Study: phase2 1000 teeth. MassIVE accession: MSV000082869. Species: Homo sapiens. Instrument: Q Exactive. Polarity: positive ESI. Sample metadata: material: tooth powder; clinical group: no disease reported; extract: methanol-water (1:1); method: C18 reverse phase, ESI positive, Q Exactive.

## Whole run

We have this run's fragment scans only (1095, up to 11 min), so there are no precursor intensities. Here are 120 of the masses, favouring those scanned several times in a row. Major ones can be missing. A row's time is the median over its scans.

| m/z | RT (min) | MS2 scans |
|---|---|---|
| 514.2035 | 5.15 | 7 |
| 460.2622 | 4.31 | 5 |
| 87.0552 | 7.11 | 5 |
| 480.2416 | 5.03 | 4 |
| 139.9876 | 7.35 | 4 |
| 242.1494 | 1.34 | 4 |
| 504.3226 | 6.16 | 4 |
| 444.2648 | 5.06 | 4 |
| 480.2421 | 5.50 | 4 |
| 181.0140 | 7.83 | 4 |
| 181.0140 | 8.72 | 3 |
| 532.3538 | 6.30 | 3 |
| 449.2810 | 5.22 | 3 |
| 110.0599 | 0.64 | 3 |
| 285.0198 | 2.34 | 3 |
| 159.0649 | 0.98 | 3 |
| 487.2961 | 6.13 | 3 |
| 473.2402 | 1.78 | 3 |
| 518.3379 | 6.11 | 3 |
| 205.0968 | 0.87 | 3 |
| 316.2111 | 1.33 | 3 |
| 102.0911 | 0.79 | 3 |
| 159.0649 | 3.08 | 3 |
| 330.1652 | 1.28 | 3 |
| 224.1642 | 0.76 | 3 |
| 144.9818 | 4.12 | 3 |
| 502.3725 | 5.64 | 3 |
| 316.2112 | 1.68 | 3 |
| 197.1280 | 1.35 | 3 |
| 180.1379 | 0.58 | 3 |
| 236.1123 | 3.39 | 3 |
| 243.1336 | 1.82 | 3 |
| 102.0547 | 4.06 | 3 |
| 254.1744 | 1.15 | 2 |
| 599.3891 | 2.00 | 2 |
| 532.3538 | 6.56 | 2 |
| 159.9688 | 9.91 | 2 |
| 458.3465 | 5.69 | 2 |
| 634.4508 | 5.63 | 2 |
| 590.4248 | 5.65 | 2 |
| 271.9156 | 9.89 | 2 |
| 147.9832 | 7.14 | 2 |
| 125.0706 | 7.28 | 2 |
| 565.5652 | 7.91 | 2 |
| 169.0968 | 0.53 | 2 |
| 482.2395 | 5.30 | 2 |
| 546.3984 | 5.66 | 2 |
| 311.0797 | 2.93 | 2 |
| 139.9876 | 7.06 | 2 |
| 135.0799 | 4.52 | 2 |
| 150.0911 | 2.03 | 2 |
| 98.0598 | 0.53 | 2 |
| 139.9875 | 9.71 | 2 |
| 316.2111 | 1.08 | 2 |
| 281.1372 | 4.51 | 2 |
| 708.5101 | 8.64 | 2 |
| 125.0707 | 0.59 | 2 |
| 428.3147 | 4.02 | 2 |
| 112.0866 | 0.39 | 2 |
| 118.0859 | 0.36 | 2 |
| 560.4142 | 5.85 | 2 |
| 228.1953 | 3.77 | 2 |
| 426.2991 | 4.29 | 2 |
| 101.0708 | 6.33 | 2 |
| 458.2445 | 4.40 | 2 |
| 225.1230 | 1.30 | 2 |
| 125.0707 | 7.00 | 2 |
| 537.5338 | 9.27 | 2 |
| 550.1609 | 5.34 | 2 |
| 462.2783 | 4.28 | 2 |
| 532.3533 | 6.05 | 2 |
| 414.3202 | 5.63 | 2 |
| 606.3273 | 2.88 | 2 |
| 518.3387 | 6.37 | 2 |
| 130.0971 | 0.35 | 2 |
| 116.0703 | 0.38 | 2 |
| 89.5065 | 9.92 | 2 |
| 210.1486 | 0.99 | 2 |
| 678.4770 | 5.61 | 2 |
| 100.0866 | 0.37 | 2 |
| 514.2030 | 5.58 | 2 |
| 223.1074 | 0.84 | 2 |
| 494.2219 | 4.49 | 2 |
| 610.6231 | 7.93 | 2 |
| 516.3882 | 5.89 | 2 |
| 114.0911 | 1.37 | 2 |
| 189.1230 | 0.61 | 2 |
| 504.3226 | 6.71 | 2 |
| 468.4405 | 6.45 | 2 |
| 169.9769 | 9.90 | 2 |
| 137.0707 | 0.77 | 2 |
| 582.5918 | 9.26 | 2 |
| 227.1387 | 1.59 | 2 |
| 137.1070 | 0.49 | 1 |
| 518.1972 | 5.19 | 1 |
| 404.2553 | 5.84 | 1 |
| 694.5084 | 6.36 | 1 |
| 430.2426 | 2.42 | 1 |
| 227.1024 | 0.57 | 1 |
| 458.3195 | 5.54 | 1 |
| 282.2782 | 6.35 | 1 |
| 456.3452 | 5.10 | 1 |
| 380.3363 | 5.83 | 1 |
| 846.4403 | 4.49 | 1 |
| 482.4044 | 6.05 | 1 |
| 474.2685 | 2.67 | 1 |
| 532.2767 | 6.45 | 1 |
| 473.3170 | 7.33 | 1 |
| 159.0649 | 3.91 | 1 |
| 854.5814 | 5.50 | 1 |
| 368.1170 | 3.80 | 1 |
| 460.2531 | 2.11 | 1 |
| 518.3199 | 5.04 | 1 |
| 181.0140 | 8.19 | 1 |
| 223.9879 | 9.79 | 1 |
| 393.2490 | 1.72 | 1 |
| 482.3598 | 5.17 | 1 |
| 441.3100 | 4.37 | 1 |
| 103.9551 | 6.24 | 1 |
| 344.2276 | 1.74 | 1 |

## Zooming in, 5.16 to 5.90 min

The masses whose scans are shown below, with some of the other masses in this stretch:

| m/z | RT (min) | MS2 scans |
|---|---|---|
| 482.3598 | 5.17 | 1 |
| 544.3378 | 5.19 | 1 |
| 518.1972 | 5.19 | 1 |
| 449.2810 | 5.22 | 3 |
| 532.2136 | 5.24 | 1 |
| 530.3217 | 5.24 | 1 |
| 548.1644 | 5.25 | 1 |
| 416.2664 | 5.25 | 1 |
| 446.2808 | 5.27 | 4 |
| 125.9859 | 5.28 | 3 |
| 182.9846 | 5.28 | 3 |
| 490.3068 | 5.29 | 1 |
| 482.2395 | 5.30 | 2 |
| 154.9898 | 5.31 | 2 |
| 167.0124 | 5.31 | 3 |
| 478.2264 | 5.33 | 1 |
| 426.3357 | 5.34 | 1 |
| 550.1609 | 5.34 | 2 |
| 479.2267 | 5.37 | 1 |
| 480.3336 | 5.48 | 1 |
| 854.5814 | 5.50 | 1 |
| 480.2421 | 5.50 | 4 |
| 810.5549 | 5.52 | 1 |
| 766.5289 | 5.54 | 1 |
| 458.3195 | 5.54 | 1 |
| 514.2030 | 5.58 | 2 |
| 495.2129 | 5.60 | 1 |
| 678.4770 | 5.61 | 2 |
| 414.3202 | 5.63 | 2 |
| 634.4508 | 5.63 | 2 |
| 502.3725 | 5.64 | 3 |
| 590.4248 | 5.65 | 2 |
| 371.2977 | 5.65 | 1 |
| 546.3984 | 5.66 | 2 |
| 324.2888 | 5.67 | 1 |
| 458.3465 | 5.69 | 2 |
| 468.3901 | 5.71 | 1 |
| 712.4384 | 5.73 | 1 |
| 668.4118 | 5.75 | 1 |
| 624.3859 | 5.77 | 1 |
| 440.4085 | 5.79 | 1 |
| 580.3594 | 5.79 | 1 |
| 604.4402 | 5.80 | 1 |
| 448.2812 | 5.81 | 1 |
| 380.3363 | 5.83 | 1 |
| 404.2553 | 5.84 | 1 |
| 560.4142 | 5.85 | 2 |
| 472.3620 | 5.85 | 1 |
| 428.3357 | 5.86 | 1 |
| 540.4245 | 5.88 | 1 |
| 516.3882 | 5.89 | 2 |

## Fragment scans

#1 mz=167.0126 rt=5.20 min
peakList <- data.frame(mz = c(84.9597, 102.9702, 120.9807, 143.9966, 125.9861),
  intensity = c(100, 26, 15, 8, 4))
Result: Likely inorganic or metal-containing ion. (p = 0.80)

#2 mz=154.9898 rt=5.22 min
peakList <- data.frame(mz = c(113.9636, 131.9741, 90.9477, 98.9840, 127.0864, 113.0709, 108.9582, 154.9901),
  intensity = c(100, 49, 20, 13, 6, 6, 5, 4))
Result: Likely inorganic or metal-containing ion. (p = 0.80)

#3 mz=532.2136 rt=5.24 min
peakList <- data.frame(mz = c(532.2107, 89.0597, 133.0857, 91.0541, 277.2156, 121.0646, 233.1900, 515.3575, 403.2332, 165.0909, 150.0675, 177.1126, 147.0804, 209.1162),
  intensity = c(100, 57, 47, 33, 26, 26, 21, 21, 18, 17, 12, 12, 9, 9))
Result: Low-mass fragments fit 133.0857 C6H13O3+, 121.0646 C8H9O+, 91.0541 C7H7+, 89.0597 C4H9O2+. Often a marker: 133.0857 (polyethylene glycol unit), 91.0541 (benzyl or tropylium), 89.0597 (polyethylene glycol unit); isomers are possible. Candidate ion formulas, none certain: C25H35NNaO10+ 0.28. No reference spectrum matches.

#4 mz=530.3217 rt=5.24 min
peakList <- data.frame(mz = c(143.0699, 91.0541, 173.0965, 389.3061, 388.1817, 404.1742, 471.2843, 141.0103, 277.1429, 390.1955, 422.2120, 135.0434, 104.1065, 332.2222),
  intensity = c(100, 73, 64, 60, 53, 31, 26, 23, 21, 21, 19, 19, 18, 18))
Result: lysophosphatidylethanolamine; LPE 22:4; C27H48NO7P; [M+H]+.
Fragment ions:
91.0541 = C7H7+
135.0434 = C8H7O2+
143.0699 = C7H11O3+
173.0965 = C12H13O+
277.1429 = C16H21O4+
332.2222 = C20H30NO3+

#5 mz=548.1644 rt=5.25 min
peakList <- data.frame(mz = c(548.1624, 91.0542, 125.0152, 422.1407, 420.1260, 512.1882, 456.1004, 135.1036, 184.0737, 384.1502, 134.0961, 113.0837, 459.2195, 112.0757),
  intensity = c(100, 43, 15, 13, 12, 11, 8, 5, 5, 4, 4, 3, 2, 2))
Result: Neutral losses: HCl to 512.1882. Low-mass fragments fit 134.0961 C9H12N+, 112.0757 C6H10NO+, 91.0542 C7H7+. Often a marker: 91.0542 (benzyl or tropylium); isomers are possible. No formula scored well. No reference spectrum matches.

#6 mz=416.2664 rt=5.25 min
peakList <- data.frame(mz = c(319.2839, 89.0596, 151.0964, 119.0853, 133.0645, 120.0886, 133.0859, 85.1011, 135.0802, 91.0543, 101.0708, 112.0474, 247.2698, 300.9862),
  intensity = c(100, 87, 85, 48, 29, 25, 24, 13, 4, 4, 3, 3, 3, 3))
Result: Tentatively 2-[2-(2-dodecoxyethoxy)ethoxy]ethyl hydrogen sulfate, CCCCCCCCCCCCOCCOCCOCCOS(=O)(=O)O or a related isomer (C18H38O7S, [M+NH4]+). (p = 0.64).
Fragment ions:
85.1011 = C6H13+
89.0596 = C4H9O2+
119.0853 = C9H11+
133.0645 = C9H9O+
133.0859 = C6H13O3+
151.0964 = C6H15O4+
319.2839 = C18H39O4+ (loss of H3NO3S)

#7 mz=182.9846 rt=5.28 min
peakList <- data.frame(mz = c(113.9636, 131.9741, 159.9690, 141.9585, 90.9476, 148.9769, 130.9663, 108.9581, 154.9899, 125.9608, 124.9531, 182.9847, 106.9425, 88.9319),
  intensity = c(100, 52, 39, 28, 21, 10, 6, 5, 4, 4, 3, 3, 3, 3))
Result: Likely inorganic or metal-containing ion. (p = 0.80)

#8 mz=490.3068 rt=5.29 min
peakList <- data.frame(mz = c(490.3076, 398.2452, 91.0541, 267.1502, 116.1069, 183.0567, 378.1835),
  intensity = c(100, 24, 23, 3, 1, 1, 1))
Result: Low-mass fragments fit 91.0541 C7H7+. Often a marker: 91.0541 (benzyl or tropylium); isomers are possible. Candidate ion formulas, none certain: C28H45NO4P+ 0.46. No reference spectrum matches.

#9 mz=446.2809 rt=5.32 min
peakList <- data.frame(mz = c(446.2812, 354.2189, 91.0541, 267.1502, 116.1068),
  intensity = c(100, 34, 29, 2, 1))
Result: [M]+ of C27H41ClNO2; best candidate, uncertain: Strepthonium A, CC(C)(C)CC(C)(C)c1ccc(OCCOCC[N+](C)(C)Cc2ccccc2)c(Cl)c1. (p = 0.65). Likely class: Benzene and substituted derivatives.
Fragment ions:
91.0541 = C7H7+
267.1502 = C16H24ClO+ (loss of C11H17NO)
354.2189 = C20H33ClNO2+ (loss of C7H8)
446.2812 = precursor
Chance of each structure for C27H41ClNO2 [M]+:
Strepthonium A, CC(C)(C)CC(C)(C)c1ccc(OCCOCC[N+](C)(C)Cc2ccccc2)c(Cl)c1: 0.65
something else: 0.35

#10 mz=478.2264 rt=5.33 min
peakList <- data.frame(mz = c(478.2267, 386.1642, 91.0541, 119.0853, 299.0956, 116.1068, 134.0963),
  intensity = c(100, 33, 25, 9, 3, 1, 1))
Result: Tentative composition C34H28N3+. (p = 0.52).
Fragment ions:
91.0541 = C7H7+
119.0853 = C9H11+
386.1642 = C27H20N3+ (loss of C7H8)
478.2267 = precursor
Chance of each structure for C34H27N3 [M+H]+:
Nc1c2c(nc3c1c(-c1ccccc1)c(-c1ccccc1)n3Cc1ccccc1)-c1ccccc1CC2: 0.10
something else: 0.90

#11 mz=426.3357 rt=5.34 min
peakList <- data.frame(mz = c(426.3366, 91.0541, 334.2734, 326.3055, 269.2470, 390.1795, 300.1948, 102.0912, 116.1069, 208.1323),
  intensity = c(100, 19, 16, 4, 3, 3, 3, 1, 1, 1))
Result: Ion formula C28H44NO2+; adduct and structure open. (p = 1.00). Likely class: Benzene and substituted derivatives.
Fragment ions:
91.0541 = C7H7+
102.0912 = C5H12NO+
116.1069 = C6H14NO+
269.2470 = C17H33O2+ (loss of C11H11N)
300.1948 = C19H26NO2+ (loss of C9H18)
326.3055 = C20H40NO2+ (loss of C8H4)
334.2734 = C21H36NO2+ (loss of C7H8)
426.3366 = precursor

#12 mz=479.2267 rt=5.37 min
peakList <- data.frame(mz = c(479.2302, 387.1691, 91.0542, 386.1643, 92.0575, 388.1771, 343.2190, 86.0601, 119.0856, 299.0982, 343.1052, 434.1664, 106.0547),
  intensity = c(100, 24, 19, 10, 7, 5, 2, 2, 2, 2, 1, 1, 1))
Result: Low-mass fragments fit 119.0856 C9H11+, 91.0542 C7H7+, 86.0601 C4H8NO+. Often a marker: 91.0542 (benzyl or tropylium); isomers are possible. No formula scored well. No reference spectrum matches.

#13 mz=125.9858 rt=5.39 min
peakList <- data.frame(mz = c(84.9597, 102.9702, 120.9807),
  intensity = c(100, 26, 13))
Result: Reads as calcium adduct ion (CaC3H4NO2+). (p = 0.65)

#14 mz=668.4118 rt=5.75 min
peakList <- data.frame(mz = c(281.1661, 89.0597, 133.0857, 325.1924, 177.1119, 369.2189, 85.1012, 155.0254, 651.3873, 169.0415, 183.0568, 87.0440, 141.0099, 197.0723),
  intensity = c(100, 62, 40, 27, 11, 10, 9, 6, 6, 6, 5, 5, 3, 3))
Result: Formula only (level 4): ion C32H63NO11P+; adduct uncertain.
Fragment ions:
85.1012 = C6H13+
87.0440 = C4H7O2+
89.0597 = C4H9O2+
133.0857 = C6H13O3+
177.1119 = C8H17O4+
325.1924 = C18H30O3P+
651.3873 = C32H60O11P+ (loss of NH3)

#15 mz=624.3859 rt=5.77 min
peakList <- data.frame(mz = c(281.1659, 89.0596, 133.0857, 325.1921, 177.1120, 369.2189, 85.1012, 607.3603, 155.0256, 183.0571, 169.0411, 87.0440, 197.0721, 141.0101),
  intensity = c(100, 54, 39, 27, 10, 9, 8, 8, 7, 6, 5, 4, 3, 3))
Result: The ion is best explained as C30H59NO10P+.
Fragment ions:
85.1012 = C6H13+
89.0596 = C4H9O2+
133.0857 = C6H13O3+
177.1120 = C8H17O4+
325.1921 = C18H30O3P+
607.3603 = C30H56O10P+ (loss of NH3)

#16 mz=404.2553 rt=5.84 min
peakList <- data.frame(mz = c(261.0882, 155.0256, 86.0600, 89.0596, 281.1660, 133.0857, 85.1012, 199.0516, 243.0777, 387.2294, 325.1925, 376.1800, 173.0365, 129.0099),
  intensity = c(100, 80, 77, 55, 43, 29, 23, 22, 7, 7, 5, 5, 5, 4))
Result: Ion formula C21H39ClNO4+; adduct and structure open. (p = 0.97).
Fragment ions:
85.1012 = C6H13+
129.0099 = C6H6ClO+
155.0256 = C8H8ClO+
173.0365 = C8H10ClO2+
199.0516 = C10H12ClO2+
261.0882 = C12H18ClO4+ (loss of C9H21N)
325.1925 = C19H30ClO2+
387.2294 = C21H36ClO4+ (loss of NH3)

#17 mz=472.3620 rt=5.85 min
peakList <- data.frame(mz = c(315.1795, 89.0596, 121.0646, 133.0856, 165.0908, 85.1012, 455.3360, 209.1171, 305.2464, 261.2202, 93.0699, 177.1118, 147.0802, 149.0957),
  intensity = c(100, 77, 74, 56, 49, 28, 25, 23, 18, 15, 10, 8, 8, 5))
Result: Likely formula C26H46O6 ([M+NH4]+, ion C26H50NO6+). (p = 0.99). Likely class: Benzene and substituted derivatives.
Fragment ions:
85.1012 = C6H13+
93.0699 = C7H9+
121.0646 = C8H9O+
147.0802 = C10H11O+
149.0957 = C10H13O+
165.0908 = C10H13O2+
209.1171 = C12H17O3+
315.1795 = C16H27O6+ (loss of C10H23N)
455.3360 = C26H47O6+ (loss of NH3)
Chance of each structure for C26H46O6 [M+NH4]+:
CCCCCCCC(C)(C)c1ccc(OCCOCCOCCOCCOCCO)cc1 (in silico): 0.07
CCCCCCCCCCc1ccc(OCCOCCOCCOCCOCCO)cc1 (in silico): 0.06
something else: 0.87

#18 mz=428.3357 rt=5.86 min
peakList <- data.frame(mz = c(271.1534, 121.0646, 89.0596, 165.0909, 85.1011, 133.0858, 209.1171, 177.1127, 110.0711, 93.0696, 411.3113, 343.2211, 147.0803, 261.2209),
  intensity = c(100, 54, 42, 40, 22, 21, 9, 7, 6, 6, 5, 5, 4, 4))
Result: Ion formula C24H46NO5+; adduct and structure open. (p = 1.00).
Fragment ions:
85.1011 = C6H13+
93.0696 = C7H9+
121.0646 = C8H9O+
147.0803 = C10H11O+
165.0909 = C10H13O2+
209.1171 = C12H17O3+
271.1534 = C14H23O5+ (loss of C10H23N)
411.3113 = C24H43O5+ (loss of NH3)

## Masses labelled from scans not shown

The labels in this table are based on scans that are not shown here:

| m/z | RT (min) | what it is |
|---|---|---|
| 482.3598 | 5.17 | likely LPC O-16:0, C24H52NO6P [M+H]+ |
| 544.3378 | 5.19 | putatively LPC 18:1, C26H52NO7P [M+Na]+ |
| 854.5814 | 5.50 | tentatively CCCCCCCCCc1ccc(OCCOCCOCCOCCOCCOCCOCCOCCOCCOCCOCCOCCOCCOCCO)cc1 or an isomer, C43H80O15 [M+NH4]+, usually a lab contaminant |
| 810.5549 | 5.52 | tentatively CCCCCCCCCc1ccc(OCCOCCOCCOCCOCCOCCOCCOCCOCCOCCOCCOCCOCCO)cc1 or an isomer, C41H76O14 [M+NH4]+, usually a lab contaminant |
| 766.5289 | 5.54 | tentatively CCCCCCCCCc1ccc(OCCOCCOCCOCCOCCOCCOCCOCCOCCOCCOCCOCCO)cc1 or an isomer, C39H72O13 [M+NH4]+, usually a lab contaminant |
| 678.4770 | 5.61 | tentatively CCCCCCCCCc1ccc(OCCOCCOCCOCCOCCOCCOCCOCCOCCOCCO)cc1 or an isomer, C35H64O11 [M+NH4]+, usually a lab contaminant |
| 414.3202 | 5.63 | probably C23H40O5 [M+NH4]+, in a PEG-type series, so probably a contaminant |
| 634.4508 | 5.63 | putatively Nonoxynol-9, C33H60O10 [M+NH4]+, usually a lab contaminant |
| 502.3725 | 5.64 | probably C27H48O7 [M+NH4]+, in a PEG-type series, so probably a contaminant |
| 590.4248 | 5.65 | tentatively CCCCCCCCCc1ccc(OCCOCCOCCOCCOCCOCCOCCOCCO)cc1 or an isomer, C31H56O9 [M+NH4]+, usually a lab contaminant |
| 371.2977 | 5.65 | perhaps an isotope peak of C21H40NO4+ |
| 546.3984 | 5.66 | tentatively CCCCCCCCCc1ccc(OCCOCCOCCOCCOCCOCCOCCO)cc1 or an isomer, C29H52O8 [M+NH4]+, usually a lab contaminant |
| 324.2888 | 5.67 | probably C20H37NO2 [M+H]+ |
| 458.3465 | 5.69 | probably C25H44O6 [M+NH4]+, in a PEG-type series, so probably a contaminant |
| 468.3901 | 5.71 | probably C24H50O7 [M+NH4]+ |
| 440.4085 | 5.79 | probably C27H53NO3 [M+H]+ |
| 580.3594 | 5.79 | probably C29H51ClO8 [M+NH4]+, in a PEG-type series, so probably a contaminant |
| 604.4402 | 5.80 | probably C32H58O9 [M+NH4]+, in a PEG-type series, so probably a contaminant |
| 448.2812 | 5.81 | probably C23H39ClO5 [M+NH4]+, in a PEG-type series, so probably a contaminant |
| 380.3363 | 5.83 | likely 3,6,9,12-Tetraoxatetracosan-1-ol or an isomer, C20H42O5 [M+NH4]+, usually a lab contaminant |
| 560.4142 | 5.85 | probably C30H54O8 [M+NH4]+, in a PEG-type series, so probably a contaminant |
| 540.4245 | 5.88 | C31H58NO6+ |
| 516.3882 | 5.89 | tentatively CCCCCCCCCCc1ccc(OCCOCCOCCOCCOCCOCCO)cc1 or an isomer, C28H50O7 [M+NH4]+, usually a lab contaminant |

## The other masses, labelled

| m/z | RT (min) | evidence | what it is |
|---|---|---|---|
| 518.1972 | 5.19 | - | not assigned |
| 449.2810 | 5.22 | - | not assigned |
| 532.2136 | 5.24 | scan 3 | not assigned |
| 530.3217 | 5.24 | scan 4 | LPE 22:4, C27H48NO7P [M+H]+ |
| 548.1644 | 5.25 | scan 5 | not assigned |
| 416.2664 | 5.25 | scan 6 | tentatively 2-[2-(2-dodecoxyethoxy)ethoxy]ethyl hydrogen sulfate or an isomer, C18H38O7S [M+NH4]+, usually a lab contaminant |
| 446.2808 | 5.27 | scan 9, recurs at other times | tentatively Strepthonium A, C27H41ClNO2 [M]+ (perhaps background, or a peak's tail) |
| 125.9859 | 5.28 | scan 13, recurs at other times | probably a calcium adduct ion (perhaps background, or a peak's tail) |
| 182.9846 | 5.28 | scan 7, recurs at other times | probably an inorganic or metal-containing ion (perhaps background, or a peak's tail) |
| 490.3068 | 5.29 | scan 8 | not assigned |
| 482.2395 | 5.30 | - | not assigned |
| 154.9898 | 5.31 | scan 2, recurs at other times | probably an inorganic or metal-containing ion (perhaps background, or a peak's tail) |
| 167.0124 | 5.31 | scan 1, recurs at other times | probably an inorganic or metal-containing ion (perhaps background, or a peak's tail) |
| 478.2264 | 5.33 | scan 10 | tentatively C34H28N3+ |
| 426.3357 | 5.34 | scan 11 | C28H44NO2+ |
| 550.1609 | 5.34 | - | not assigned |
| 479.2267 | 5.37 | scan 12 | not assigned |
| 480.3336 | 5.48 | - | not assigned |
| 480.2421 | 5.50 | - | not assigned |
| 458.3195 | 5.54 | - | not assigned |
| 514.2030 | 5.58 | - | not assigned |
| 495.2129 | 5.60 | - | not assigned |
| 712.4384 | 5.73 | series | likely a PEG-type polymer or detergent, in a series with steps of C2H4O |
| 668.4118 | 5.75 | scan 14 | C32H63NO11P+, in a PEG-type series, so probably a contaminant |
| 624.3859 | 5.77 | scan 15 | C30H59NO10P+, in a PEG-type series, so probably a contaminant |
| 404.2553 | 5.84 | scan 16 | C21H39ClNO4+, in a PEG-type series, so probably a contaminant |
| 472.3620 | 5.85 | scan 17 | probably C26H46O6 [M+NH4]+, in a PEG-type series, so probably a contaminant |
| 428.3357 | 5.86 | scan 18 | C24H46NO5+, in a PEG-type series, so probably a contaminant |